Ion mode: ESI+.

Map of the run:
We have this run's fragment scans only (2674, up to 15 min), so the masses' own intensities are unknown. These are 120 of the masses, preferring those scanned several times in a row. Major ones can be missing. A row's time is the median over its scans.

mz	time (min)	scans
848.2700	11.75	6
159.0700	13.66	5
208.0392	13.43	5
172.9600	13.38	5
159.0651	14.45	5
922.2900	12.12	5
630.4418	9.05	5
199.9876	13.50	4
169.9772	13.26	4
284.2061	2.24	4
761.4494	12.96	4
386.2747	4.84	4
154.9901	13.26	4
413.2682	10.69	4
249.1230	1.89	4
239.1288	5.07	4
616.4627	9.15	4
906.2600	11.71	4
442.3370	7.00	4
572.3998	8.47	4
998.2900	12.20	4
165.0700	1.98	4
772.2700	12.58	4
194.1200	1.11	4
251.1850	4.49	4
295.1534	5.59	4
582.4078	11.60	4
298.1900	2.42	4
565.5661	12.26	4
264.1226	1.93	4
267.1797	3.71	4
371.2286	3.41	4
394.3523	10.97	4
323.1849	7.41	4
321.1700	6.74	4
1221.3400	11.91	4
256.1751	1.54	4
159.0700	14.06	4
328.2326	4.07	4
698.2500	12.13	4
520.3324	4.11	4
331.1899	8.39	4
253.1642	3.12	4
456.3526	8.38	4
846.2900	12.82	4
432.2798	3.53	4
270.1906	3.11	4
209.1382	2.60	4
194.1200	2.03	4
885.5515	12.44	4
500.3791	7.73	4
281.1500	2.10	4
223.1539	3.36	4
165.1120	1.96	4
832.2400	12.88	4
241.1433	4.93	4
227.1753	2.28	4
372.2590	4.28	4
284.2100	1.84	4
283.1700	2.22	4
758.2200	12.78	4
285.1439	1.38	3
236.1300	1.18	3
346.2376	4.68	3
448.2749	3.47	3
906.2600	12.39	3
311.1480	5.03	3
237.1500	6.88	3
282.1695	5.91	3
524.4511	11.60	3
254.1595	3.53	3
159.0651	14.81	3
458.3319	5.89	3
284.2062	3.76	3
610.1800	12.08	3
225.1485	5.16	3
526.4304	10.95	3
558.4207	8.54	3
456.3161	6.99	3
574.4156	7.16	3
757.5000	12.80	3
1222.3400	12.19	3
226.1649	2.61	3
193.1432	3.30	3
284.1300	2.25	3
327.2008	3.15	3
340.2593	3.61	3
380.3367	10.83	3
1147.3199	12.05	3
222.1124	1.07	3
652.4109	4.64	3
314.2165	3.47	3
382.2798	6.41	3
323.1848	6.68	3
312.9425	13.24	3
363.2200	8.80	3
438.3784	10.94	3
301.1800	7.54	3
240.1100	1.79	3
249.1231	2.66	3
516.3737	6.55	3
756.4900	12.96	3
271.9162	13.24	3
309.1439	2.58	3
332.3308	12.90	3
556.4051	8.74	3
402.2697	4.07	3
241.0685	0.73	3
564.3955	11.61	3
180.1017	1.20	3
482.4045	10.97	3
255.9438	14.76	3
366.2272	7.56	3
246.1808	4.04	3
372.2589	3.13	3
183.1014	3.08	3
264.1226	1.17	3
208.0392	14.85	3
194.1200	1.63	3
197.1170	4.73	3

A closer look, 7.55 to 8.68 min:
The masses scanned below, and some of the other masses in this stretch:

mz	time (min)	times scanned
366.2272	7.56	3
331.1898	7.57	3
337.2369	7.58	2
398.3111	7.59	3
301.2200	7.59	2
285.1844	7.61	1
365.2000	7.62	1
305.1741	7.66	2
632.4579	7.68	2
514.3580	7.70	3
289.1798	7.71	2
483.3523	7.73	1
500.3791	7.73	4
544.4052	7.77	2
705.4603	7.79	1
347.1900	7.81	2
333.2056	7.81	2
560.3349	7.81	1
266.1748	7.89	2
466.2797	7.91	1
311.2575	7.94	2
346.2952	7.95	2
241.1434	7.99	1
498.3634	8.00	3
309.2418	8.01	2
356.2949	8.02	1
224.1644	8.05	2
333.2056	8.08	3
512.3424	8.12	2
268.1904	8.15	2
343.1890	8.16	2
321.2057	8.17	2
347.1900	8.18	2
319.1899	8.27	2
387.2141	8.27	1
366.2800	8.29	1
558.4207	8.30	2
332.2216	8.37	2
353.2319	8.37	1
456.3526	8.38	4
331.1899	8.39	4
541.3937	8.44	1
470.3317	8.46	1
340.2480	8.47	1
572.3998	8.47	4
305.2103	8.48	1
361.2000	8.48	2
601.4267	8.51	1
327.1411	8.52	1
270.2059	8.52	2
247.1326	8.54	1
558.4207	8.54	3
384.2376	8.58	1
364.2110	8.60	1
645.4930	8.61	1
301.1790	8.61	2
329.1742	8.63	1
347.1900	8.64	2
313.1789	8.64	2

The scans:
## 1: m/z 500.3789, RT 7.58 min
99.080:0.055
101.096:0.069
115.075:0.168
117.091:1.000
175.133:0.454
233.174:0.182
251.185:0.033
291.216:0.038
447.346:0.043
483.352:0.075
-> Likely PPG (8), CC(O)COC(C)COC(C)COC(C)COC(C)COC(C)COC(C)COC(C)CO (C24H50O9, [M+NH4]+). Likely class: Organooxygen compounds.
Peak formulas, by exact mass:
99.080 C6H11O+
101.096 C6H13O+
115.075 C6H11O2+
117.091 C6H13O2+
175.133 C9H19O3+
233.174 C12H25O4+
483.352 C24H51O9+
Ranked candidates for C24H50O9 [M+NH4]+:
76% PPG (8), CC(O)COC(C)COC(C)COC(C)COC(C)COC(C)COC(C)COC(C)CO
5% OCCCOCCCOCCCOCCCOCCCOCCCOCCCOCCCO
4% CC(O)COC(C)COC(C)COC(C)COCC(C)OCC(C)OCC(C)OCC(C)O
15% not listed

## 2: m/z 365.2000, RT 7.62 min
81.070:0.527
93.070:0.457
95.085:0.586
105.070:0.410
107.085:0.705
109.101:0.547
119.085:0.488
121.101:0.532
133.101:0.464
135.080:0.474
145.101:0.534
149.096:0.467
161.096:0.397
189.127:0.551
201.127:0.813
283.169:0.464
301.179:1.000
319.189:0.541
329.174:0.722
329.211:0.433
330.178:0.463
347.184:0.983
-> Probably not a sample metabolite as such: calcium adduct ion, CaC16H36NO3Cl+. This scan alone may not settle the call.

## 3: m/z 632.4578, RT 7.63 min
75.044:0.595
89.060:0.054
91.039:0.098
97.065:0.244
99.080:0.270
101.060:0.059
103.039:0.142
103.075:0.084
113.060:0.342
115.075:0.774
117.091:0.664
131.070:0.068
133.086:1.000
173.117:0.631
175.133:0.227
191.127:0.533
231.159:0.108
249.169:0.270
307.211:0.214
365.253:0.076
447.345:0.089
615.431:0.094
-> [M+NH4]+ of C30H62O12; a weak lead is CC(O)COC(C)COC(C)COC(COCC(C)OCC(C)OC(C)CO)COCC(C)OCC(C)OC(C)CO or something close to it.
Peak formulas, by exact mass:
75.044 C3H7O2+
89.060 C4H9O2+
91.039 C3H7O3+
97.065 C6H9O+
99.080 C6H11O+
101.060 C5H9O2+
103.039 C4H7O3+
103.075 C5H11O2+
113.060 C6H9O2+
115.075 C6H11O2+
117.091 C6H13O2+
131.070 C6H11O3+
173.117 C9H17O3+
175.133 C9H19O3+
191.127 C9H19O4+
231.159 C12H23O4+
249.169 C12H25O5+
307.211 C15H31O6+
615.431 C30H63O12+

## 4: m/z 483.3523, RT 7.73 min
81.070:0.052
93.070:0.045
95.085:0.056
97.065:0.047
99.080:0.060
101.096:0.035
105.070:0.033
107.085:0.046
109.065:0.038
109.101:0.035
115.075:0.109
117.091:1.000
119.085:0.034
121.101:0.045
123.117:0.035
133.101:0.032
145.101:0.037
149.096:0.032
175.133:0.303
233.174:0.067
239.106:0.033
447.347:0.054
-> Comes out with scan 1, and the two masses fit one molecule, C24H50O9, as [M+NH4]+ there and [M+H]+ here. [M+H]+ of C24H50O9; probably PPG (8), CC(O)COC(C)COC(C)COC(C)COC(C)COC(C)COC(C)COC(C)CO or a near isomer. Likely class: Organooxygen compounds.
Peak formulas, by exact mass:
81.070 C6H9+
93.070 C7H9+
95.085 C7H11+
97.065 C6H9O+
99.080 C6H11O+
107.085 C8H11+
115.075 C6H11O2+
117.091 C6H13O2+
175.133 C9H19O3+
233.174 C12H25O4+
Ranked candidates for C24H50O9 [M+H]+:
32% PPG (8), CC(O)COC(C)COC(C)COC(C)COC(C)COC(C)COC(C)COC(C)CO
6% CC(O)COC(C)COC(C)COC(C)COCC(C)OCC(C)OCC(C)OCC(C)O
62% not listed

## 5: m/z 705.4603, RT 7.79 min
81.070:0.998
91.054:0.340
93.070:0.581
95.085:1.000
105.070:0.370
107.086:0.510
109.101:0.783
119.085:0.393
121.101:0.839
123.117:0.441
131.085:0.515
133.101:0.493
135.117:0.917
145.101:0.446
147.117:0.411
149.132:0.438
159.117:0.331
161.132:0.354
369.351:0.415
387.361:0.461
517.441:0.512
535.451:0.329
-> By mass alone: 161.132 C12H17+, 149.132 C11H17+, 135.117 C10H15+, 131.085 C10H11+, 123.117 C9H15+, 119.085 C9H11+, 109.101 C8H13+, 107.086 C8H11+, 105.070 C8H9+, 95.085 C7H11+, 93.070 C7H9+, 91.054 C7H7+, 81.070 C6H9+. Formula candidates: C39H66N2O7P+ 0.27. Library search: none.

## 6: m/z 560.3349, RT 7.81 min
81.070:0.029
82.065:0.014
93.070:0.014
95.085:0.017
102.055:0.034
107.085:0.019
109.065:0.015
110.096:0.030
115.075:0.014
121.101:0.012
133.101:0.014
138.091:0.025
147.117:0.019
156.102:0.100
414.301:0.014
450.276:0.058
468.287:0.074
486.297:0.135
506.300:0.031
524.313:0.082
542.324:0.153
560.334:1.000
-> Neutral losses: H2O to 542.324, 2 H2O to 524.313. Formula candidates: C28H51NO8P+ 0.80; C33H47NNaO5+ 0.18. The first would be C28H50NO8P as [M+H]+. Assuming C28H51NO8P+: fragment formulas: 542.324 C28H49NO7P+, 524.313 C28H47NO6P+, 486.297 C25H45NO6P+, 468.287 C25H43NO5P+, 450.276 C25H41NO4P+, 414.301 C26H40NO3+, 156.102 C8H14NO2+, 147.117 C11H15+, 138.091 C8H12NO+, 115.075 C6H11O2+, 110.096 C7H12N+, 109.065 C7H9O+, 107.085 C8H11+, 102.055 C4H8NO2+, 95.085 C7H11+, 93.070 C7H9+, 82.065 C5H8N+, 81.070 C6H9+. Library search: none.

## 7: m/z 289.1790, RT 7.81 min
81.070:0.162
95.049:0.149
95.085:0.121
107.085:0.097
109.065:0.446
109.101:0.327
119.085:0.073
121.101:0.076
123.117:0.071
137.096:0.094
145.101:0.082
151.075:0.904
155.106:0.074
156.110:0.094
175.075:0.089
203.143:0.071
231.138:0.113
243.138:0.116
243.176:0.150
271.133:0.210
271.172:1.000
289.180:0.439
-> Composition C18H25O3+; not identified further.
Peak formulas, by exact mass:
81.070 C6H9+
95.049 C6H7O+
95.085 C7H11+
107.085 C8H11+
109.065 C7H9O+
109.101 C8H13+
119.085 C9H11+
123.117 C9H15+
137.096 C9H13O+
151.075 C9H11O2+
155.106 C9H15O2+
175.075 C11H11O2+
203.143 C14H19O+
231.138 C15H19O2+
243.138 C16H19O2+
289.180 C18H25O3+ (precursor)

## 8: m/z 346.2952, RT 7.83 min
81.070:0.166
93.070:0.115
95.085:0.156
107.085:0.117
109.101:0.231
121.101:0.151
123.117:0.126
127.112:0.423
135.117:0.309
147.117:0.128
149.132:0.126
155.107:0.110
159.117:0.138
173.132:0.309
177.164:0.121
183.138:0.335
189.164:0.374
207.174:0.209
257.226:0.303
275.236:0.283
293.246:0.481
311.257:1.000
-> Neutral losses: H2O + NH3 to 311.257. Formula candidates: C19H40NO4+ 0.88. The first would be C19H36O4 as [M+NH4]+. Assuming C19H40NO4+: assigned product ions: 311.257 C19H35O3+, 293.246 C19H33O2+, 275.236 C19H31O+, 257.226 C19H29+, 189.164 C14H21+, 183.138 C11H19O2+, 177.164 C13H21+, 173.132 C13H17+, 155.107 C9H15O2+, 149.132 C11H17+, 147.117 C11H15+, 135.117 C10H15+, 127.112 C8H15O+, 123.117 C9H15+, 109.101 C8H13+, 107.085 C8H11+, 95.085 C7H11+, 93.070 C7H9+, 81.070 C6H9+. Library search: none.

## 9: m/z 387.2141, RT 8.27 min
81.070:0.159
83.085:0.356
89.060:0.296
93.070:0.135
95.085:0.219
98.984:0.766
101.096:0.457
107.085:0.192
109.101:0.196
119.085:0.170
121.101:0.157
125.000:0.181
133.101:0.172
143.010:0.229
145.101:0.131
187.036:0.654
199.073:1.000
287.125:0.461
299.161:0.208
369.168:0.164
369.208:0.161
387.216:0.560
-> By mass alone: 119.085 C9H11+, 109.101 C8H13+, 107.085 C8H11+, 101.096 C6H13O+, 95.085 C7H11+, 93.070 C7H9+, 89.060 C4H9O2+, 83.085 C6H11+, 81.070 C6H9+. Formula candidates: C16H36O8P+ 0.18. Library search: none.

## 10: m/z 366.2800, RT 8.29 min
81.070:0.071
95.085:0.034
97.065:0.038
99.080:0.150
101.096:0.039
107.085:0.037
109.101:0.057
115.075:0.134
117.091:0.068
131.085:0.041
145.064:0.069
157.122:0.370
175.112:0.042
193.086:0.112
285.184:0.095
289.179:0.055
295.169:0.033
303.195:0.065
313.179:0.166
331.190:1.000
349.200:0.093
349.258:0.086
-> By mass alone: 157.122 C9H17O2+, 117.091 C6H13O2+, 115.075 C6H11O2+, 109.101 C8H13+, 99.080 C6H11O+, 81.070 C6H9+. No formula scored well. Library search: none.

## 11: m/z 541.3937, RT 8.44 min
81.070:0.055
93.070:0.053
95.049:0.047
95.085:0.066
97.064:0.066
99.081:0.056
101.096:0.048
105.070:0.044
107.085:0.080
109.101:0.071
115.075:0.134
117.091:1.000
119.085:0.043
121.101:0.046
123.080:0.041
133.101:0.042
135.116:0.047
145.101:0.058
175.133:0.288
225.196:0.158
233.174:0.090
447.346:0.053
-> Tentatively PPG (9), CC(O)COC(C)COC(C)COC(C)COC(C)COC(C)COC(C)COC(C)COC(C)CO (C27H56O10, [M+H]+). Likely class: Organooxygen compounds.
Peak formulas, by exact mass:
81.070 C6H9+
93.070 C7H9+
95.049 C6H7O+
95.085 C7H11+
97.064 C6H9O+
99.081 C6H11O+
101.096 C6H13O+
105.070 C8H9+
107.085 C8H11+
109.101 C8H13+
115.075 C6H11O2+
117.091 C6H13O2+
119.085 C9H11+
123.080 C8H11O+
135.116 C10H15+
175.133 C9H19O3+
233.174 C12H25O4+
Ranked candidates for C27H56O10 [M+H]+:
63% PPG (9), CC(O)COC(C)COC(C)COC(C)COC(C)COC(C)COC(C)COC(C)COC(C)CO
37% not listed

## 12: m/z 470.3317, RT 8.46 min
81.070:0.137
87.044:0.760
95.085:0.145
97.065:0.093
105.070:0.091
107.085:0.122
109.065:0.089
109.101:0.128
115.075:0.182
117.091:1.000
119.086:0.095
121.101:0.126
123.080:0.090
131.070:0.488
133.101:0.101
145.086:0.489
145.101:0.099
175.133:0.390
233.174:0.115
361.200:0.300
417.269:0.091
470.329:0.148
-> Likely formula C22H44O9 ([M+NH4]+, ion C22H48NO9+). This scan alone may not settle the call.
Peak formulas, by exact mass:
81.070 C6H9+
87.044 C4H7O2+
95.085 C7H11+
97.065 C6H9O+
105.070 C8H9+
107.085 C8H11+
109.065 C7H9O+
109.101 C8H13+
115.075 C6H11O2+
117.091 C6H13O2+
119.086 C9H11+
123.080 C8H11O+
131.070 C6H11O3+
175.133 C9H19O3+
233.174 C12H25O4+
470.329 C22H48NO9+ (precursor)

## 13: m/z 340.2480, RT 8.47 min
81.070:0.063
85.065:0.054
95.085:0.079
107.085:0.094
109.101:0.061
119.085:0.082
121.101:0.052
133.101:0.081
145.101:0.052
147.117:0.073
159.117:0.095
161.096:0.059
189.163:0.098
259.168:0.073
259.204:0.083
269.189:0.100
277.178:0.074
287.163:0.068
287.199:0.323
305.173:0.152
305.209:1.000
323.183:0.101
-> Likely formula C19H30O4 ([M+NH4]+, ion C19H34NO4+).

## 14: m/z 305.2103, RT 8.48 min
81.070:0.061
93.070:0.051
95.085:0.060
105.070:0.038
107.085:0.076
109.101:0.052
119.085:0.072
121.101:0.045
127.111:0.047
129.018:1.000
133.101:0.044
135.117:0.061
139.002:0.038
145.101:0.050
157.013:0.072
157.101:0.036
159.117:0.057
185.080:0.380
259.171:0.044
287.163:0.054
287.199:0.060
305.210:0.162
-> Likely formula C19H28O3 ([M+H]+, ion C19H29O3+). Much of the strong signal is not assigned to this ion.

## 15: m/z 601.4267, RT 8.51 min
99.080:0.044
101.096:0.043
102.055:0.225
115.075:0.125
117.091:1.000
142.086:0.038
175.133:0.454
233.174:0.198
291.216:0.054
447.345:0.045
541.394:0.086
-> By mass alone: 117.091 C6H13O2+, 115.075 C6H11O2+, 102.055 C4H8NO2+. No formula scored well. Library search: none.

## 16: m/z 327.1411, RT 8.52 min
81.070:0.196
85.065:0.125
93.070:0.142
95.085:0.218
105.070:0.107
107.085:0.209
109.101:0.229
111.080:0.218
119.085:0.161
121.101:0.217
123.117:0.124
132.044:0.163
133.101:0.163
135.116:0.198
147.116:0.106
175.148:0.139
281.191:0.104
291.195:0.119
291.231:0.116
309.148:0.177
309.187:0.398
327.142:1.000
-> Likely formula C14H24O7 ([M+Na]+, ion C14H24NaO7+). Likely class: Carboxylic acids and derivatives. This ion alone may not settle the call.
Peak formulas, by exact mass:
81.070 C6H9+
85.065 C5H9O+
93.070 C7H9+
95.085 C7H11+
105.070 C8H9+
107.085 C8H11+
109.101 C8H13+
111.080 C7H11O+
119.085 C9H11+
123.117 C9H15+
135.116 C10H15+
147.116 C11H15+
175.148 C13H19+
327.142 C14H24NaO7+ (precursor)

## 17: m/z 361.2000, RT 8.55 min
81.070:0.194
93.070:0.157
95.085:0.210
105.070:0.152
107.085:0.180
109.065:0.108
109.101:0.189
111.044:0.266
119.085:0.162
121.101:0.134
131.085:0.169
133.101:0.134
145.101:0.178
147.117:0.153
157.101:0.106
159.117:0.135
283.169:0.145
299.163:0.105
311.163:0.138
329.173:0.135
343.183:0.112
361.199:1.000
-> Composition C21H29O5+; not identified further.
Peak formulas, by exact mass:
81.070 C6H9+
93.070 C7H9+
95.085 C7H11+
105.070 C8H9+
107.085 C8H11+
109.065 C7H9O+
109.101 C8H13+
111.044 C6H7O2+
119.085 C9H11+
131.085 C10H11+
147.117 C11H15+
157.101 C12H13+
283.169 C19H23O2+
299.163 C19H23O3+
311.163 C20H23O3+
361.199 C21H29O5+ (precursor)

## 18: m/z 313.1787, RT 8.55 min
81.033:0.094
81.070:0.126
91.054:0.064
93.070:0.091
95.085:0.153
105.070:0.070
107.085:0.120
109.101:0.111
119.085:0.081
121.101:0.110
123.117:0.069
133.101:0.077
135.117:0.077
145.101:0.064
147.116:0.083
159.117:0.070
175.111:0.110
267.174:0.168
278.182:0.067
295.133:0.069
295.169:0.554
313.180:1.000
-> Level 3: related to the [M+H]+ ion of 1-Naphthalenecarboxylic acid, 5-[2-(3-furanyl)ethyl]decahydro-1,4a-dimethyl-6-methylene-, (1S,4aS,5R)-, C=C1CCC2C(C)(C(=O)O)CCCC2(C)C1CCc1ccoc1, with -H4 (-4.0313 Da). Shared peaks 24, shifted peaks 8. Formula C20H24O3, [M+H]+. Treat the relationship as a lead only.
Peak formulas, by exact mass:
81.033 C5H5O+
81.070 C6H9+
91.054 C7H7+
93.070 C7H9+
95.085 C7H11+
105.070 C8H9+
107.085 C8H11+
109.101 C8H13+
119.085 C9H11+
135.117 C10H15+
147.116 C11H15+
267.174 C19H23O+
295.169 C20H23O2+
313.180 C20H25O3+ (precursor)

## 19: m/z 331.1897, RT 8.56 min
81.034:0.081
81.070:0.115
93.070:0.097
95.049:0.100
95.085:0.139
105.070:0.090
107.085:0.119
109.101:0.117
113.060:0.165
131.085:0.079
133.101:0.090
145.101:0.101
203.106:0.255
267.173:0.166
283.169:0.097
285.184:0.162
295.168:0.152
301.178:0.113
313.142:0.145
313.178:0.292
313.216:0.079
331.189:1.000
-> Composition C20H27O4+; not identified further.
Peak formulas, by exact mass:
81.034 C5H5O+
81.070 C6H9+
93.070 C7H9+
95.049 C6H7O+
95.085 C7H11+
105.070 C8H9+
107.085 C8H11+
109.101 C8H13+
113.060 C6H9O2+
131.085 C10H11+
203.106 C13H15O2+
267.173 C19H23O+
283.169 C19H23O2+
285.184 C19H25O2+
295.168 C20H23O2+
301.178 C19H25O3+
313.178 C20H25O3+
331.189 C20H27O4+ (precursor)

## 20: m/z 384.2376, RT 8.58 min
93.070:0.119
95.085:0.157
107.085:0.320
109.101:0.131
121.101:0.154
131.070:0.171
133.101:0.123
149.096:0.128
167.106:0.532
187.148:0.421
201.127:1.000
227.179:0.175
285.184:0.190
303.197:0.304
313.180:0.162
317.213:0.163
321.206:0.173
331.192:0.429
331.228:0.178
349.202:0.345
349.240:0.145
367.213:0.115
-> Likely formula C20H30O6 ([M+NH4]+, ion C20H34NO6+).
Peak formulas, by exact mass:
93.070 C7H9+
95.085 C7H11+
107.085 C8H11+
109.101 C8H13+
131.070 C6H11O3+
149.096 C10H13O+
167.106 C10H15O2+
187.148 C14H19+
201.127 C14H17O+
227.179 C17H23+
285.184 C19H25O2+
321.206 C19H29O4+

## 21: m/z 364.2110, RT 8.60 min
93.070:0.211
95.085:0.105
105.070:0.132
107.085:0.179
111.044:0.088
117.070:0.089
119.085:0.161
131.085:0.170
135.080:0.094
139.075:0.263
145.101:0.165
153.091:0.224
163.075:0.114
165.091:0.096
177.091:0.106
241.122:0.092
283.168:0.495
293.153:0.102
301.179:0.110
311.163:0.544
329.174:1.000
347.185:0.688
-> Likely formula C20H26O5 ([M+NH4]+, ion C20H30NO5+).
Peak formulas, by exact mass:
93.070 C7H9+
95.085 C7H11+
105.070 C8H9+
107.085 C8H11+
111.044 C6H7O2+
117.070 C9H9+
119.085 C9H11+
131.085 C10H11+
135.080 C9H11O+
139.075 C8H11O2+
153.091 C9H13O2+
163.075 C10H11O2+
165.091 C10H13O2+
177.091 C11H13O2+
283.168 C19H23O2+
293.153 C20H21O2+
301.179 C19H25O3+
311.163 C20H23O3+
329.174 C20H25O4+
347.185 C20H27O5+

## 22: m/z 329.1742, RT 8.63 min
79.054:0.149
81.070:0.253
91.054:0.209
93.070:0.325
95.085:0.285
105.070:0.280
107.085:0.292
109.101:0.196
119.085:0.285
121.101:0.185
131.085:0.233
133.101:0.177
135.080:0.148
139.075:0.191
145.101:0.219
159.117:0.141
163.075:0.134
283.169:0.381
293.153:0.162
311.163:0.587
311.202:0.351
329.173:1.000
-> Comes out with scan 21, and the two masses fit one molecule, C20H26O5, as [M+NH4]+ there and [M+H-H2O]+ here. That would make the ion C20H25O4+.
Peak formulas, by exact mass:
79.054 C6H7+
81.070 C6H9+
91.054 C7H7+
93.070 C7H9+
95.085 C7H11+
105.070 C8H9+
107.085 C8H11+
109.101 C8H13+
119.085 C9H11+
131.085 C10H11+
135.080 C9H11O+
139.075 C8H11O2+
163.075 C10H11O2+
283.169 C19H23O2+
293.153 C20H21O2+
311.163 C20H23O3+
329.173 C20H25O4+ (precursor)

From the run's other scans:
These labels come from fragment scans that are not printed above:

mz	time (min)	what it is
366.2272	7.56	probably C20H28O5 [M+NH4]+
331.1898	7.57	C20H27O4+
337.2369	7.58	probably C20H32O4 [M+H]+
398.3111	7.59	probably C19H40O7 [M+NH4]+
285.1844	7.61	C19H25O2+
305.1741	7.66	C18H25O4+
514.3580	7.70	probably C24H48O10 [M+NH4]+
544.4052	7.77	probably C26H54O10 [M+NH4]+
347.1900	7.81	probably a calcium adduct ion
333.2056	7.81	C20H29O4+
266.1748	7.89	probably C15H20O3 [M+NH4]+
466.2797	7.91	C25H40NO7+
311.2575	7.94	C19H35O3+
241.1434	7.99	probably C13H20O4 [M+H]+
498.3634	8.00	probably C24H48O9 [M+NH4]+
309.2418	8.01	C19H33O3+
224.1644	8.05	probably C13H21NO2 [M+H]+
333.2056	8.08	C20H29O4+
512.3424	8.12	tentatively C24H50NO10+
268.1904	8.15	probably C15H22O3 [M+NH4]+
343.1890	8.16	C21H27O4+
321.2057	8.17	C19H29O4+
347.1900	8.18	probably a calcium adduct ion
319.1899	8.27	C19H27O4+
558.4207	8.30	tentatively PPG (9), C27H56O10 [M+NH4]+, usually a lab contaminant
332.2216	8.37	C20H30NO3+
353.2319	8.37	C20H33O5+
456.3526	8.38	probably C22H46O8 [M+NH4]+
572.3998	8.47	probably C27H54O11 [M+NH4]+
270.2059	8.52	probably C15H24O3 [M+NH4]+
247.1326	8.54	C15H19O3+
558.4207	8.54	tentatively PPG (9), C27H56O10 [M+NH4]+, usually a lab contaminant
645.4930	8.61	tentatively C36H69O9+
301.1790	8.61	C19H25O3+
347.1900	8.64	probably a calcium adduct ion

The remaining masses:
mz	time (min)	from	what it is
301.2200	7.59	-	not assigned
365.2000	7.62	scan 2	probably a calcium adduct ion
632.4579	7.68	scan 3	tentatively CC(O)COC(C)COC(C)COC(COCC(C)OCC(C)OC(C)CO)COCC(C)OCC(C)OC(C)CO or an isomer, C30H62O12 [M+NH4]+, usually a lab contaminant
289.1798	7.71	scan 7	C18H25O3+
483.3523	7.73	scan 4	likely PPG (8) or an isomer, C24H50O9 [M+H]+, usually a lab contaminant
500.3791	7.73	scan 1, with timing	probably [M+NH4]+ of the molecule that gives 483.3523 (likely PPG (8) or an isomer), usually a lab contaminant
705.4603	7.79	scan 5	not assigned
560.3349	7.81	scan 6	not assigned
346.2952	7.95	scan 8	not assigned
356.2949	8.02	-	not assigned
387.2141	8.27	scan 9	not assigned
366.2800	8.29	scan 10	not assigned
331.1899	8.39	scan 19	C20H27O4+
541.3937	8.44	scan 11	tentatively PPG (9), C27H56O10 [M+H]+, usually a lab contaminant
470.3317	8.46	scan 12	probably C22H44O9 [M+NH4]+
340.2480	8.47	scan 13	probably C19H30O4 [M+NH4]+
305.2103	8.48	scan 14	probably C19H28O3 [M+H]+ (the spectrum may be mixed)
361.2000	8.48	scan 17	C21H29O5+
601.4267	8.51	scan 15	not assigned
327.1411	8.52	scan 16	probably C14H24O7 [M+Na]+
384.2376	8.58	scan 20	probably C20H30O6 [M+NH4]+
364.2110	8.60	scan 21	probably C20H26O5 [M+NH4]+
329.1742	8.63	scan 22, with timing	probably [M+H-H2O]+ of the molecule that gives 364.2110 (C20H26O5)
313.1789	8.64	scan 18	probably C20H24O3 [M+H]+

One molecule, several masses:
- At 7.73 min, 2 masses probably come from one molecule, likely PPG (8) or an isomer (C24H50O9), usually a lab contaminant: 483.3523 [M+H]+ and 500.3791 [M+NH4]+.
- At 8.60 min, 2 masses probably come from one molecule, C20H26O5: 364.2110 [M+NH4]+ and 329.1742 [M+H-H2O]+.